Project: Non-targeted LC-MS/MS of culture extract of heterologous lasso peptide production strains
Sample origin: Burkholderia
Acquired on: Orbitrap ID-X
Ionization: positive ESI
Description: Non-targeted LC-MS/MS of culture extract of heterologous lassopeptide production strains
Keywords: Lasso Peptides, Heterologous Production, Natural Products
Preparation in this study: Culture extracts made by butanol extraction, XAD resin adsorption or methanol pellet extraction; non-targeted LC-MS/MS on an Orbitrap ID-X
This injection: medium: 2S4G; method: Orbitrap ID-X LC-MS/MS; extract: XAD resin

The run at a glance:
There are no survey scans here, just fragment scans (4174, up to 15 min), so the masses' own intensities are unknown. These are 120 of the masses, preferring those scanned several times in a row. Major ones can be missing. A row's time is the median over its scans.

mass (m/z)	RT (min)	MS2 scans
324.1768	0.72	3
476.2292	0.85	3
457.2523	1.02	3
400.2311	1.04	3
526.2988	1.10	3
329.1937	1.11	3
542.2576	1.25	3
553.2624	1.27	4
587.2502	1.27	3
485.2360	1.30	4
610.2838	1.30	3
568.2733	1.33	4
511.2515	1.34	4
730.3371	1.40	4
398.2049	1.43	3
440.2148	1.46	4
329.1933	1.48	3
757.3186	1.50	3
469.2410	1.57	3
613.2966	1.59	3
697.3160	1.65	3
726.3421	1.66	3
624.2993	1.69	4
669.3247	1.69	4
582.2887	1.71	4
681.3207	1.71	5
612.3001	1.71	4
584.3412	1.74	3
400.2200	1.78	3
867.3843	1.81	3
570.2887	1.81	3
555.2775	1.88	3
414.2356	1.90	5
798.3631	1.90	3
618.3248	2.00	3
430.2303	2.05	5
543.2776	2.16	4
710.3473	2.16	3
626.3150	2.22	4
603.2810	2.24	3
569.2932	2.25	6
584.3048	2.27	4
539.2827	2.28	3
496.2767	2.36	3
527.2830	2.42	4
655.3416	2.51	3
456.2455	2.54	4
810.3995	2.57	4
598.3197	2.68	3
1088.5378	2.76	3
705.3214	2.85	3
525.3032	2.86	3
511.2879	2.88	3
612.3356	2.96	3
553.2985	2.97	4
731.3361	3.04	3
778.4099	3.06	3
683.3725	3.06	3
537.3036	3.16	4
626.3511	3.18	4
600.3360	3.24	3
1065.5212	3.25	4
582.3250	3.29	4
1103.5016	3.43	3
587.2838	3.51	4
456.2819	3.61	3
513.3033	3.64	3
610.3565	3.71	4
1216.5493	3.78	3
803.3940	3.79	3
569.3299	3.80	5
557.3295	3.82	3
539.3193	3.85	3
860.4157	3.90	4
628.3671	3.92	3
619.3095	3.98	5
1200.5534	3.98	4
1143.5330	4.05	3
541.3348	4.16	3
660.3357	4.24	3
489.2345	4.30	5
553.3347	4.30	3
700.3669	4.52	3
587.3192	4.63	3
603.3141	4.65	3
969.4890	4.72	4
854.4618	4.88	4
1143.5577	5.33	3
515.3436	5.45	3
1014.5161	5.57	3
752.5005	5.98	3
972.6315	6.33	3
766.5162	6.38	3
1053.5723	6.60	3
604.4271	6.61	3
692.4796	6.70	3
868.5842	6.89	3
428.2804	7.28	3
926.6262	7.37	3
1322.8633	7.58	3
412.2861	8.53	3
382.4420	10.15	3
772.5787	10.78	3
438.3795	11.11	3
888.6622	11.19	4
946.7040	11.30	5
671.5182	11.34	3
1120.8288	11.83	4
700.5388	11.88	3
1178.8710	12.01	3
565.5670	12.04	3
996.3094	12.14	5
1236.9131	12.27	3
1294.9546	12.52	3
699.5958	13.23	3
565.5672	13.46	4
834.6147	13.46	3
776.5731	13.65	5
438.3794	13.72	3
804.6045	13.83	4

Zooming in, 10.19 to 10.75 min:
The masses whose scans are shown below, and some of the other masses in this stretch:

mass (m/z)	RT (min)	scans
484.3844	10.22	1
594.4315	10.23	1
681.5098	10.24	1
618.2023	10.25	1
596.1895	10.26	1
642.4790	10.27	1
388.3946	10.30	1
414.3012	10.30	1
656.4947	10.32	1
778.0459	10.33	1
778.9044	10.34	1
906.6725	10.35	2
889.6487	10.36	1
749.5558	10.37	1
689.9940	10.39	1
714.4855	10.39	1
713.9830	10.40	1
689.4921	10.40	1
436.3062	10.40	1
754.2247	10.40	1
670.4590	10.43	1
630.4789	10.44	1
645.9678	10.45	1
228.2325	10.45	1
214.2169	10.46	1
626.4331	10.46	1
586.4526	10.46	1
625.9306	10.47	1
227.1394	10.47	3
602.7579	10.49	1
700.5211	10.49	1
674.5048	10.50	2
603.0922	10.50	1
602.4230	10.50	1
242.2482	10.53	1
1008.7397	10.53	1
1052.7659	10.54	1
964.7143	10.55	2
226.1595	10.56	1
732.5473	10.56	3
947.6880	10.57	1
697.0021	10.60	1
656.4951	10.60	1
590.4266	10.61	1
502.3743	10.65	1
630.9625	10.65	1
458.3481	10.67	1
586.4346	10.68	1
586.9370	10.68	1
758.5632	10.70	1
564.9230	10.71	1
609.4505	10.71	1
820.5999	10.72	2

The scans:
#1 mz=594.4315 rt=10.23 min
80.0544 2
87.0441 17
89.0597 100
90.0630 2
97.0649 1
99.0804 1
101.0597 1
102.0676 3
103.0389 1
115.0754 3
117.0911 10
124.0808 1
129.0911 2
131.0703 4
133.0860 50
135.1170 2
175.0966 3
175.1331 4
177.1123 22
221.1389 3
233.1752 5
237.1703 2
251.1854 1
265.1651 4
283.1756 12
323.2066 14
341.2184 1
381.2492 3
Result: Small ions: 133.0860 C6H13O3+, 117.0911 C6H13O2+, 89.0597 C4H9O2+, 87.0441 C4H7O2+. Formula: undetermined. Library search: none.

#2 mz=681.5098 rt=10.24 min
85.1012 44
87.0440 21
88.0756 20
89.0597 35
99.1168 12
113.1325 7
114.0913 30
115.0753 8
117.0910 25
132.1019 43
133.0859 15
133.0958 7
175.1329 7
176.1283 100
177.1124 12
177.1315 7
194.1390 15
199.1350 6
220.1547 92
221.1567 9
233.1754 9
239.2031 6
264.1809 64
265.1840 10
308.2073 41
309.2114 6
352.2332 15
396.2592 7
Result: Small ions: 133.0859 C6H13O3+, 132.1019 C6H14NO2+, 117.0910 C6H13O2+, 115.0753 C6H11O2+, 114.0913 C6H12NO+, 113.1325 C8H17+, 99.1168 C7H15+, 89.0597 C4H9O2+, 88.0756 C4H10NO+, 87.0440 C4H7O2+, 85.1012 C6H13+. Formula: undetermined. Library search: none.

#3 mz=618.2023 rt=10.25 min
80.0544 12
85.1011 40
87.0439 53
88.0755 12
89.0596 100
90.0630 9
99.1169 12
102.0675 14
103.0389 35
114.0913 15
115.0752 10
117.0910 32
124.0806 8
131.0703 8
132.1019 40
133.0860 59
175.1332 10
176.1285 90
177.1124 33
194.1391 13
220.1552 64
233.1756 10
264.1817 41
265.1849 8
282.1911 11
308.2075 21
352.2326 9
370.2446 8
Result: Small ions: 133.0860 C6H13O3+, 132.1019 C6H14NO2+, 131.0703 C6H11O3+, 117.0910 C6H13O2+, 115.0752 C6H11O2+, 114.0913 C6H12NO+, 103.0389 C4H7O3+, 99.1169 C7H15+, 89.0596 C4H9O2+, 88.0755 C4H10NO+, 87.0439 C4H7O2+, 85.1011 C6H13+. Ranked ion formulas (unconfirmed): C26H36NO16+, score 0.47. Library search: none.

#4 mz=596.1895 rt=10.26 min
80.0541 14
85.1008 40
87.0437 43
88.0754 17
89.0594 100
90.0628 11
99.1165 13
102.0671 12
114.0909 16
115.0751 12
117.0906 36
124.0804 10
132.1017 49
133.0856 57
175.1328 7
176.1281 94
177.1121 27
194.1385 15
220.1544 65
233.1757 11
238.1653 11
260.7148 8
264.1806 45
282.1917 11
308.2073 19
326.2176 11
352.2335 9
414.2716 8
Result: Small ions: 99.1165 C7H15+, 89.0594 C4H9O2+, 88.0754 C4H10NO+, 87.0437 C4H7O2+, 85.1008 C6H13+. Ranked ion formulas (unconfirmed): C27H35NO12P+, score 0.10. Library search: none.

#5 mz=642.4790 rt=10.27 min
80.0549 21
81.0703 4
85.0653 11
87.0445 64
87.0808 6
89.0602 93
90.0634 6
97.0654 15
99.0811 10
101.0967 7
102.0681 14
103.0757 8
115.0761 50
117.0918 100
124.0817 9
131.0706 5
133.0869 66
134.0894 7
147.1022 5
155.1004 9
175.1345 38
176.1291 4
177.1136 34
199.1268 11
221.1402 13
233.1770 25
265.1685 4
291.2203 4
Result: The ion is C32H68NO11+.
Annotated peaks: m/z 81.0703 C6H9+; m/z 85.0653 C5H9O+; m/z 87.0445 C4H7O2+; m/z 87.0808 C5H11O+; m/z 89.0602 C4H9O2+; m/z 97.0654 C6H9O+; m/z 99.0811 C6H11O+; m/z 101.0967 C6H13O+; m/z 103.0757 C5H11O2+; m/z 115.0761 C6H11O2+; m/z 117.0918 C6H13O2+; m/z 131.0706 C6H11O3+; m/z 133.0869 C6H13O3+; m/z 147.1022 C7H15O3+; m/z 176.1291 C8H18NO3+; m/z 221.1402 C13H19NO2+•; m/z 233.1770 C15H23NO+•

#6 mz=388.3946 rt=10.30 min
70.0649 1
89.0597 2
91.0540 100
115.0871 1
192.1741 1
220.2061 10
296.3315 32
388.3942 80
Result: The ion is C27H50N+. Likely class: Benzene and substituted derivatives.
Annotated peaks: m/z 91.0540 C7H7+; m/z 220.2061 C15H26N+ loss of C12H24; m/z 296.3315 C20H42N+ loss of C7H8; m/z 388.3942 precursor

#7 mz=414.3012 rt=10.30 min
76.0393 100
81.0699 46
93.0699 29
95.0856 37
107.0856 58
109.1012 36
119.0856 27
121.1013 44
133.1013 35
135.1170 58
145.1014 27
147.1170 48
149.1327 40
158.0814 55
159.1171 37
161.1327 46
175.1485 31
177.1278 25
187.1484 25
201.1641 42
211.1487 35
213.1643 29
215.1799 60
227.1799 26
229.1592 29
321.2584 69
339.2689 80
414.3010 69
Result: Level 2: Glycoursodeoxycholic acid | C26H43NO5 | [M+H-2H2O]+ | CC(CCC(=O)NCC(=O)O)C1CCC2C3C(O)CC4CC(O)CCC4(C)C3CCC12C Could also be glycodeoxycholic acid (CC(CCC(=O)NCC(=O)O)C1CCC2C3CCC4CC(O)CCC4(C)C3CC(O)C12C). (Steroids and steroid derivatives).
Annotated peaks: m/z 76.0393 C2H6NO2+; m/z 81.0699 C6H9+; m/z 93.0699 C7H9+; m/z 95.0856 C7H11+; m/z 107.0856 C8H11+; m/z 109.1012 C8H13+; m/z 119.0856 C9H11+; m/z 121.1013 C9H13+; m/z 133.1013 C10H13+; m/z 135.1170 C10H15+; m/z 145.1014 C11H13+; m/z 147.1170 C11H15+; m/z 149.1327 C11H17+; m/z 158.0814 C7H12NO3+; m/z 159.1171 C12H15+; m/z 161.1327 C12H17+; m/z 175.1485 C13H19+; m/z 177.1278 C12H17O+; m/z 187.1484 C14H19+; m/z 201.1641 C15H21+; m/z 211.1487 C16H19+; m/z 213.1643 C16H21+; m/z 215.1799 C16H23+ loss of C10H17NO3; m/z 227.1799 C17H23+ loss of C9H17NO3; m/z 229.1592 C16H21O+ loss of C10H19NO2; m/z 321.2584 C24H33+ loss of C2H7NO3; m/z 339.2689 C24H35O+ loss of C2H5NO2; m/z 414.3010 precursor

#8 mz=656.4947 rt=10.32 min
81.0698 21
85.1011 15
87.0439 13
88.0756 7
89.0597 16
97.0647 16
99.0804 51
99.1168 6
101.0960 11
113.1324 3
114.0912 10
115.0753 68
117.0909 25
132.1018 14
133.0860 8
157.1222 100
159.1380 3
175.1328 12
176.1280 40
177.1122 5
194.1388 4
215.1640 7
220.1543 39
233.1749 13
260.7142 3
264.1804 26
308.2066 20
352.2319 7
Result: The ion is C33H70NO11+. Likely class: Organooxygen compounds.
Annotated peaks: m/z 81.0698 C6H9+; m/z 85.1011 C6H13+; m/z 87.0439 C4H7O2+; m/z 89.0597 C4H9O2+; m/z 97.0647 C6H9O+; m/z 99.0804 C6H11O+; m/z 99.1168 C7H15+; m/z 101.0960 C6H13O+; m/z 115.0753 C6H11O2+; m/z 117.0909 C6H13O2+; m/z 133.0860 C6H13O3+; m/z 157.1222 C9H17O2+; m/z 175.1328 C9H19O3+; m/z 176.1280 C8H18NO3+; m/z 177.1122 C8H17O4+; m/z 215.1640 C12H23O3+; m/z 220.1543 C10H22NO4+; m/z 233.1749 C12H25O4+; m/z 264.1804 C12H26NO5+; m/z 308.2066 C14H30NO6+; m/z 352.2319 C16H34NO7+

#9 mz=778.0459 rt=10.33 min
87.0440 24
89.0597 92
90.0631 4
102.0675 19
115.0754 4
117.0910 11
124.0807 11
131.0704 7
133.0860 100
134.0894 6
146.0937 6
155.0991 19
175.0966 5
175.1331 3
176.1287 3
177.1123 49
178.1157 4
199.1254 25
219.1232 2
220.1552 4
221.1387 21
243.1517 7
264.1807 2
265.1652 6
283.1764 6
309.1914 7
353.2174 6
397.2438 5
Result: Small ions: 133.0860 C6H13O3+, 131.0704 C6H11O3+, 117.0910 C6H13O2+, 89.0597 C4H9O2+, 87.0440 C4H7O2+. Formula: undetermined. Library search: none.

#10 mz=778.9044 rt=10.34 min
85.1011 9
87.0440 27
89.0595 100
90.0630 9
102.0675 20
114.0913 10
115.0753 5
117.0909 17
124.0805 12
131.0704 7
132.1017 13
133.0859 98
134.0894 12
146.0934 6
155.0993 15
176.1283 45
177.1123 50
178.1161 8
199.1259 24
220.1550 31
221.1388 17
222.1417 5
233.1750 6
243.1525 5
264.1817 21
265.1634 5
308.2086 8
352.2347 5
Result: Small ions: 133.0859 C6H13O3+, 132.1017 C6H14NO2+, 131.0704 C6H11O3+, 117.0909 C6H13O2+, 115.0753 C6H11O2+, 114.0913 C6H12NO+, 89.0595 C4H9O2+, 87.0440 C4H7O2+, 85.1011 C6H13+. Formula: undetermined. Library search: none.

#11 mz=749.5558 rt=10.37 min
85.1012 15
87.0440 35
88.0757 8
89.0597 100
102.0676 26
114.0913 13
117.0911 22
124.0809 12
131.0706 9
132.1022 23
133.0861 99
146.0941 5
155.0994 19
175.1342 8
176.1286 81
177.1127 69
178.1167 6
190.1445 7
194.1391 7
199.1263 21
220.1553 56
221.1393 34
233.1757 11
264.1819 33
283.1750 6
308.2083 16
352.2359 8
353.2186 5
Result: Small ions: 133.0861 C6H13O3+, 132.1022 C6H14NO2+, 131.0706 C6H11O3+, 117.0911 C6H13O2+, 114.0913 C6H12NO+, 89.0597 C4H9O2+, 88.0757 C4H10NO+, 87.0440 C4H7O2+, 85.1012 C6H13+. Formula: undetermined. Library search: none.

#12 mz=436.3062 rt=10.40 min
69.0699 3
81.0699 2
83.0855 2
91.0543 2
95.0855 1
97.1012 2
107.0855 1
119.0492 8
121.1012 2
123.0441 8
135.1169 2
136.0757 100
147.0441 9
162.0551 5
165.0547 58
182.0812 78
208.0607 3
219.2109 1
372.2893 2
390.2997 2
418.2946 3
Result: Ion C25H42NO5+, likely [M+H]+ of C25H41NO5; structure open. Likely class: Carboxylic acids and derivatives.
Annotated peaks: m/z 119.0492 C8H7O+; m/z 123.0441 C7H7O2+; m/z 136.0757 C8H10NO+; m/z 147.0441 C9H7O2+; m/z 162.0551 C9H8NO2+; m/z 165.0547 C9H9O3+; m/z 182.0812 C9H12NO3+

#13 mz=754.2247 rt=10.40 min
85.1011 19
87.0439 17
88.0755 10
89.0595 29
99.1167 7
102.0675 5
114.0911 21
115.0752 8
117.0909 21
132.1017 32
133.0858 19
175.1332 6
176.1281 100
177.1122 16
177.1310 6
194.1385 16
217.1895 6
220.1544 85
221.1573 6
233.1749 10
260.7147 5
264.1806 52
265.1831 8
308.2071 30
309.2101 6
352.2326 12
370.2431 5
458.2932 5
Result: Ranked ion formulas (unconfirmed): C26H44NO24+, score 0.88; C39H36N3O13+, score 0.11. Assuming C26H44NO24+: assigned ions: 370.2431 C16H36NO8+, 352.2326 C16H34NO7+, 308.2071 C14H30NO6+, 264.1806 C12H26NO5+, 233.1749 C12H25O4+, 220.1544 C10H22NO4+, 194.1385 C8H20NO4+, 177.1122 C8H17O4+, 176.1281 C8H18NO3+, 175.1332 C9H19O3+, 133.0858 C6H13O3+, 132.1017 C6H14NO2+, 117.0909 C6H13O2+, 115.0752 C6H11O2+, 114.0911 C6H12NO+, 99.1167 C7H15+, 89.0595 C4H9O2+, 88.0755 C4H10NO+, 87.0439 C4H7O2+, 85.1011 C6H13+. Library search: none.

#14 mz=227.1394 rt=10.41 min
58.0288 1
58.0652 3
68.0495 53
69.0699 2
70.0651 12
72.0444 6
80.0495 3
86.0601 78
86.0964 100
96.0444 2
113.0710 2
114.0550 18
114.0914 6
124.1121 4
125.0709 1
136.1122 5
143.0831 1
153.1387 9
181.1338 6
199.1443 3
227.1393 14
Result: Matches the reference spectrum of cyclo(L-Leu-L-4-Hyp). Formula C11H18N2O3, ion [M+H]+, structure CC(C)CC1NC(=O)C2CC(O)CN2C1=O. Regioisomers cannot be ruled out by MS2. Compound class: Organic acids and derivatives / Carboxylic acids and derivatives.
Annotated peaks: m/z 58.0652 C3H8N+ loss of C8H11NO3; m/z 68.0495 C4H6N+ loss of C7H13NO3; m/z 69.0699 C5H9+ loss of C6H10N2O3; m/z 70.0651 C4H8N+ loss of C7H11NO3; m/z 72.0444 C3H6NO+ loss of C8H13NO2; m/z 80.0495 C5H6N+ loss of C6H13NO3; m/z 86.0601 C4H8NO+ loss of C7H11NO2; m/z 86.0964 C5H12N+ loss of C6H7NO3; m/z 96.0444 C5H6NO+ loss of C6H13NO2; m/z 114.0550 C5H8NO2+ loss of C6H11NO; m/z 114.0914 C6H12NO+ loss of C5H7NO2; m/z 124.1121 C8H14N+ loss of C3H5NO3; m/z 136.1122 C9H14N+ loss of C2H5NO3; m/z 153.1387 C9H17N2+ loss of C2H2O3; m/z 181.1338 C10H17N2O+ loss of CH2O2; m/z 199.1443 C10H19N2O2+ loss of CO; m/z 227.1393 precursor

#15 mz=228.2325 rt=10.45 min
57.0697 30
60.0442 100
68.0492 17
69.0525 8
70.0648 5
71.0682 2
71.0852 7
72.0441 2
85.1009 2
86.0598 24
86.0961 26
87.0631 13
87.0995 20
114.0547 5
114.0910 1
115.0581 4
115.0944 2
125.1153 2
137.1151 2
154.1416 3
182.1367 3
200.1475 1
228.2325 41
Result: Ion C14H30NO+, likely [M+H]+ of C14H29NO; structure open.
Chance of each structure for C14H29NO [M+H]+: 4-decylmorpholine, CCCCCCCCCCN1CCOCC1: 11%; N-dodecylacetamide, CCCCCCCCCCCCNC(C)=O: 5%; none of these: 84%
Annotated peaks: m/z 57.0697 C4H9+ loss of C10H21NO; m/z 60.0442 C2H6NO+ loss of C12H24; m/z 68.0492 C4H6N+; m/z 70.0648 C4H8N+ loss of C10H22O; m/z 71.0852 C5H11+ loss of C9H19NO; m/z 86.0598 C4H8NO+ loss of C10H22; m/z 86.0961 C5H12N+ loss of C9H18O; m/z 228.2325 precursor

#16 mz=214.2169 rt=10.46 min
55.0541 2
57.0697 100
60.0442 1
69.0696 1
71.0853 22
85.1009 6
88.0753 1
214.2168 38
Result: The ion is C13H28NO+.
Annotated peaks: m/z 57.0697 C4H9+ loss of C9H19NO; m/z 71.0853 C5H11+ loss of C8H17NO; m/z 85.1009 C6H13+ loss of C7H15NO; m/z 214.2168 precursor

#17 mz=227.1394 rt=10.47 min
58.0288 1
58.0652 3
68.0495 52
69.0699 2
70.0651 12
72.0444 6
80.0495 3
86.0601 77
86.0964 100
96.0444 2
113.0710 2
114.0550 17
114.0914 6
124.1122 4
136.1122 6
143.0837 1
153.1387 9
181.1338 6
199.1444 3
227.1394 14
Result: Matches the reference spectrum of cyclo(L-Leu-L-4-Hyp). Formula C11H18N2O3, ion [M+H]+, structure CC(C)CC1NC(=O)C2CC(O)CN2C1=O. Regioisomers cannot be ruled out by MS2. Compound class: Organic acids and derivatives / Carboxylic acids and derivatives.
Annotated peaks: m/z 58.0652 C3H8N+ loss of C8H11NO3; m/z 68.0495 C4H6N+ loss of C7H13NO3; m/z 69.0699 C5H9+ loss of C6H10N2O3; m/z 70.0651 C4H8N+ loss of C7H11NO3; m/z 72.0444 C3H6NO+ loss of C8H13NO2; m/z 80.0495 C5H6N+ loss of C6H13NO3; m/z 86.0601 C4H8NO+ loss of C7H11NO2; m/z 86.0964 C5H12N+ loss of C6H7NO3; m/z 96.0444 C5H6NO+ loss of C6H13NO2; m/z 114.0550 C5H8NO2+ loss of C6H11NO; m/z 114.0914 C6H12NO+ loss of C5H7NO2; m/z 124.1122 C8H14N+ loss of C3H5NO3; m/z 136.1122 C9H14N+ loss of C2H5NO3; m/z 153.1387 C9H17N2+ loss of C2H2O3; m/z 181.1338 C10H17N2O+ loss of CH2O2; m/z 199.1444 C10H19N2O2+ loss of CO; m/z 227.1394 precursor

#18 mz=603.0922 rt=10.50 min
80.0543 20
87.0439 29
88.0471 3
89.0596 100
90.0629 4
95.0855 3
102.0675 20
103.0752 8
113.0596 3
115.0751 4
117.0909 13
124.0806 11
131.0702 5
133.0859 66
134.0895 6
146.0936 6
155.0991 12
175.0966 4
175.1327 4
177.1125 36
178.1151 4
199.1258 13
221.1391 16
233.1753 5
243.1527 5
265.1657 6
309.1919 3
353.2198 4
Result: Small ions: 133.0859 C6H13O3+, 117.0909 C6H13O2+, 103.0752 C5H11O2+, 89.0596 C4H9O2+, 87.0439 C4H7O2+. Formula: undetermined. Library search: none.

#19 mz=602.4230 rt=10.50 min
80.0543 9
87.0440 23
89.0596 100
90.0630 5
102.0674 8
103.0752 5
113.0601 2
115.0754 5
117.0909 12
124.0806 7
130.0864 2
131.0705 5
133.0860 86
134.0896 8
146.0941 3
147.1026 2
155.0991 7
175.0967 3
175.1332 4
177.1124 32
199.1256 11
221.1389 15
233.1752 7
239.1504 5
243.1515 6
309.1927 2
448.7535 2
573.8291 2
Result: Small ions: 133.0860 C6H13O3+, 117.0909 C6H13O2+, 115.0754 C6H11O2+, 89.0596 C4H9O2+, 87.0440 C4H7O2+. Formula: undetermined. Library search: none.

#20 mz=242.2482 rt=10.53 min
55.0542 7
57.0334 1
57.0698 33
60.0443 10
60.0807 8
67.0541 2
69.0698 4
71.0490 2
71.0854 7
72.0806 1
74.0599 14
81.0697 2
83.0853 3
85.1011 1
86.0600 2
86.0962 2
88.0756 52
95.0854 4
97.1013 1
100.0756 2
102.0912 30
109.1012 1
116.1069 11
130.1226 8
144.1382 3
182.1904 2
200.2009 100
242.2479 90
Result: Level 3: related to the [M+H]+ ion of amylamine-C12:0, CCCCCCCCCCCC(=O)NCCCCC, with -C2H4 (-28.0313 Da). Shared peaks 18, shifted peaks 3. Formula C15H31NO, [M+H]+. Likely change: C2H4 fewer (chain two carbons shorter).
Annotated peaks: m/z 55.0542 C4H7+ loss of C11H25NO; m/z 57.0334 C3H5O+ loss of C12H27N; m/z 57.0698 C4H9+ loss of C11H23NO; m/z 60.0443 C2H6NO+ loss of C13H26; m/z 60.0807 C3H10N+ loss of C12H22O; m/z 67.0541 C5H7+; m/z 69.0698 C5H9+ loss of C10H23NO; m/z 71.0490 C4H7O+ loss of C11H25N; m/z 71.0854 C5H11+ loss of C10H21NO; m/z 72.0806 C4H10N+ loss of C11H22O; m/z 74.0599 C3H8NO+ loss of C12H24; m/z 81.0697 C6H9+; m/z 83.0853 C6H11+ loss of C9H21NO; m/z 85.1011 C6H13+ loss of C9H19NO; m/z 86.0600 C4H8NO+ loss of C11H24; m/z 86.0962 C5H12N+ loss of C10H20O; m/z 88.0756 C4H10NO+ loss of C11H22; m/z 95.0854 C7H11+; m/z 97.1013 C7H13+ loss of C8H19NO; m/z 100.0756 C5H10NO+ loss of C10H22; m/z 102.0912 C5H12NO+ loss of C10H20; m/z 109.1012 C8H13+; m/z 116.1069 C6H14NO+ loss of C9H18; m/z 130.1226 C7H16NO+ loss of C8H16; m/z 144.1382 C8H18NO+ loss of C7H14; m/z 182.1904 C12H24N+ loss of C3H8O; m/z 200.2009 C12H26NO+ loss of C3H6; m/z 242.2479 precursor

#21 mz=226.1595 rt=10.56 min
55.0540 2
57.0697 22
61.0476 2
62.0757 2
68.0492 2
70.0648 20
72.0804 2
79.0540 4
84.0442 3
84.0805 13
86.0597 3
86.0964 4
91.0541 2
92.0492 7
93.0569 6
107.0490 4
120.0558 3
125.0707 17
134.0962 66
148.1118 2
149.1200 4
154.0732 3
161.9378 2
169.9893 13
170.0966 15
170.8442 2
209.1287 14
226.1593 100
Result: The ion is C16H20N+. This scan alone may not settle the call.
Annotated peaks: m/z 57.0697 C4H9+ loss of C12H11N; m/z 70.0648 C4H8N+ loss of C12H12; m/z 79.0540 C6H7+ loss of C10H13N; m/z 84.0805 C5H10N+ loss of C11H10; m/z 86.0964 C5H12N+ loss of C11H8; m/z 92.0492 C6H6N+ loss of C10H14; m/z 134.0962 C9H12N+ loss of C7H8; m/z 170.0966 C12H12N+ loss of C4H8; m/z 226.1593 precursor

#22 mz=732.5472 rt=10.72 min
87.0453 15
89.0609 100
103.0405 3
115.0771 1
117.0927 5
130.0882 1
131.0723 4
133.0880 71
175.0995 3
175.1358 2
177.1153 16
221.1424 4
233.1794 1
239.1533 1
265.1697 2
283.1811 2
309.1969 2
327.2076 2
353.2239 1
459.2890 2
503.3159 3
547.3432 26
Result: Best ion formula, uncertain: C36H78NO13+. This ion alone may not settle the call.

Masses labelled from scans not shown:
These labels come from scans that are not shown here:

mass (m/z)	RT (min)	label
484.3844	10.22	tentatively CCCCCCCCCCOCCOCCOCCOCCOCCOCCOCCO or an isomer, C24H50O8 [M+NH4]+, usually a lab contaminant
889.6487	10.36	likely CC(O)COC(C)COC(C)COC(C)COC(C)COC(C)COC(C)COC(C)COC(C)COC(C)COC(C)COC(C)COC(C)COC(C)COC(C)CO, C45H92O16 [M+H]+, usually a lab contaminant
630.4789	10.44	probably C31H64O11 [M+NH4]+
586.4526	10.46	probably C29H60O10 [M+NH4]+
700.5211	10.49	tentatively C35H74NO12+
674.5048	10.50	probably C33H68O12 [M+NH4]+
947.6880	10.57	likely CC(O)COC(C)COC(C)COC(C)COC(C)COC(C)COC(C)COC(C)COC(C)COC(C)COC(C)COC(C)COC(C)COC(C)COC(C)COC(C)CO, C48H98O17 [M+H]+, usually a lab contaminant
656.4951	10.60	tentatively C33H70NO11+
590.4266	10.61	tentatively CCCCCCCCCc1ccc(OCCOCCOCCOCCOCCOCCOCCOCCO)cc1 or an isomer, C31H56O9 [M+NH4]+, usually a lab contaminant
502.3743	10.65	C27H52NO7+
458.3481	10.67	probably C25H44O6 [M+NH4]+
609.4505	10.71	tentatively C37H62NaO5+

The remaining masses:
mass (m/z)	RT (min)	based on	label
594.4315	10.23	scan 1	no label
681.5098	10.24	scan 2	no label
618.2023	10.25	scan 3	no label
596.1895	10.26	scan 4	no label
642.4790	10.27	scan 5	C32H68NO11+
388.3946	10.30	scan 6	C27H50N+
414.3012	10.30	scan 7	putatively Glycoursodeoxycholic acid or an isomer, C26H43NO5 [M+H-2H2O]+
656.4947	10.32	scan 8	C33H70NO11+
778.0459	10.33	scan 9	no label
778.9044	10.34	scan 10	no label
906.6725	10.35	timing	probably [M+NH4]+ of the molecule that gives 889.6487 (C45H92O16), usually a lab contaminant
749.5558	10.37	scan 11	no label
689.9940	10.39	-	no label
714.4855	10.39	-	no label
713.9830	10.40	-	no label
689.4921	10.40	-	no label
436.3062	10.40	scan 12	probably C25H41NO5 [M+H]+
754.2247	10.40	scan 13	no label
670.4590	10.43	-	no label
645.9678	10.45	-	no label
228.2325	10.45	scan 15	probably C14H29NO [M+H]+
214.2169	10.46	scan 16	C13H28NO+
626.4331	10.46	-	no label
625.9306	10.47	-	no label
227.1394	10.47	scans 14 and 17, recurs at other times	putatively cyclo(L-Leu-L-4-Hyp) or an isomer, C11H18N2O3 [M+H]+ (perhaps background, or a peak's tail)
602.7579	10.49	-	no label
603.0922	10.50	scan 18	no label
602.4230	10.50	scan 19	no label
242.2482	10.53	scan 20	probably C15H31NO [M+H]+
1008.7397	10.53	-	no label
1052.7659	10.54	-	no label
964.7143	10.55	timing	probably [M+NH4]+ of the molecule that gives 947.6880 (C48H98O17), usually a lab contaminant
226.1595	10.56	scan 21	probably C16H20N+
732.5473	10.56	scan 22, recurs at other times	tentatively C36H78NO13+ (perhaps background, or a peak's tail)
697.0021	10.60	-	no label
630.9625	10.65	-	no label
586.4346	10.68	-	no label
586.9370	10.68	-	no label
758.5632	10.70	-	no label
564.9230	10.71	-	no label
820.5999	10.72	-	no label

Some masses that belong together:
- At 10.36 min, 2 masses probably come from one molecule, likely CC(O)COC(C)COC(C)COC(C)COC(C)COC(C)COC(C)COC(C)COC(C)COC(C)COC(C)COC(C)COC(C)COC(C)COC(C)CO (C45H92O16), usually a lab contaminant: 889.6487 [M+H]+ and 906.6725 [M+NH4]+.
- At 10.57 min, 2 masses probably come from one molecule, likely CC(O)COC(C)COC(C)COC(C)COC(C)COC(C)COC(C)COC(C)COC(C)COC(C)COC(C)COC(C)COC(C)COC(C)COC(C)COC(C)CO (C48H98O17), usually a lab contaminant: 947.6880 [M+H]+ and 964.7143 [M+NH4]+.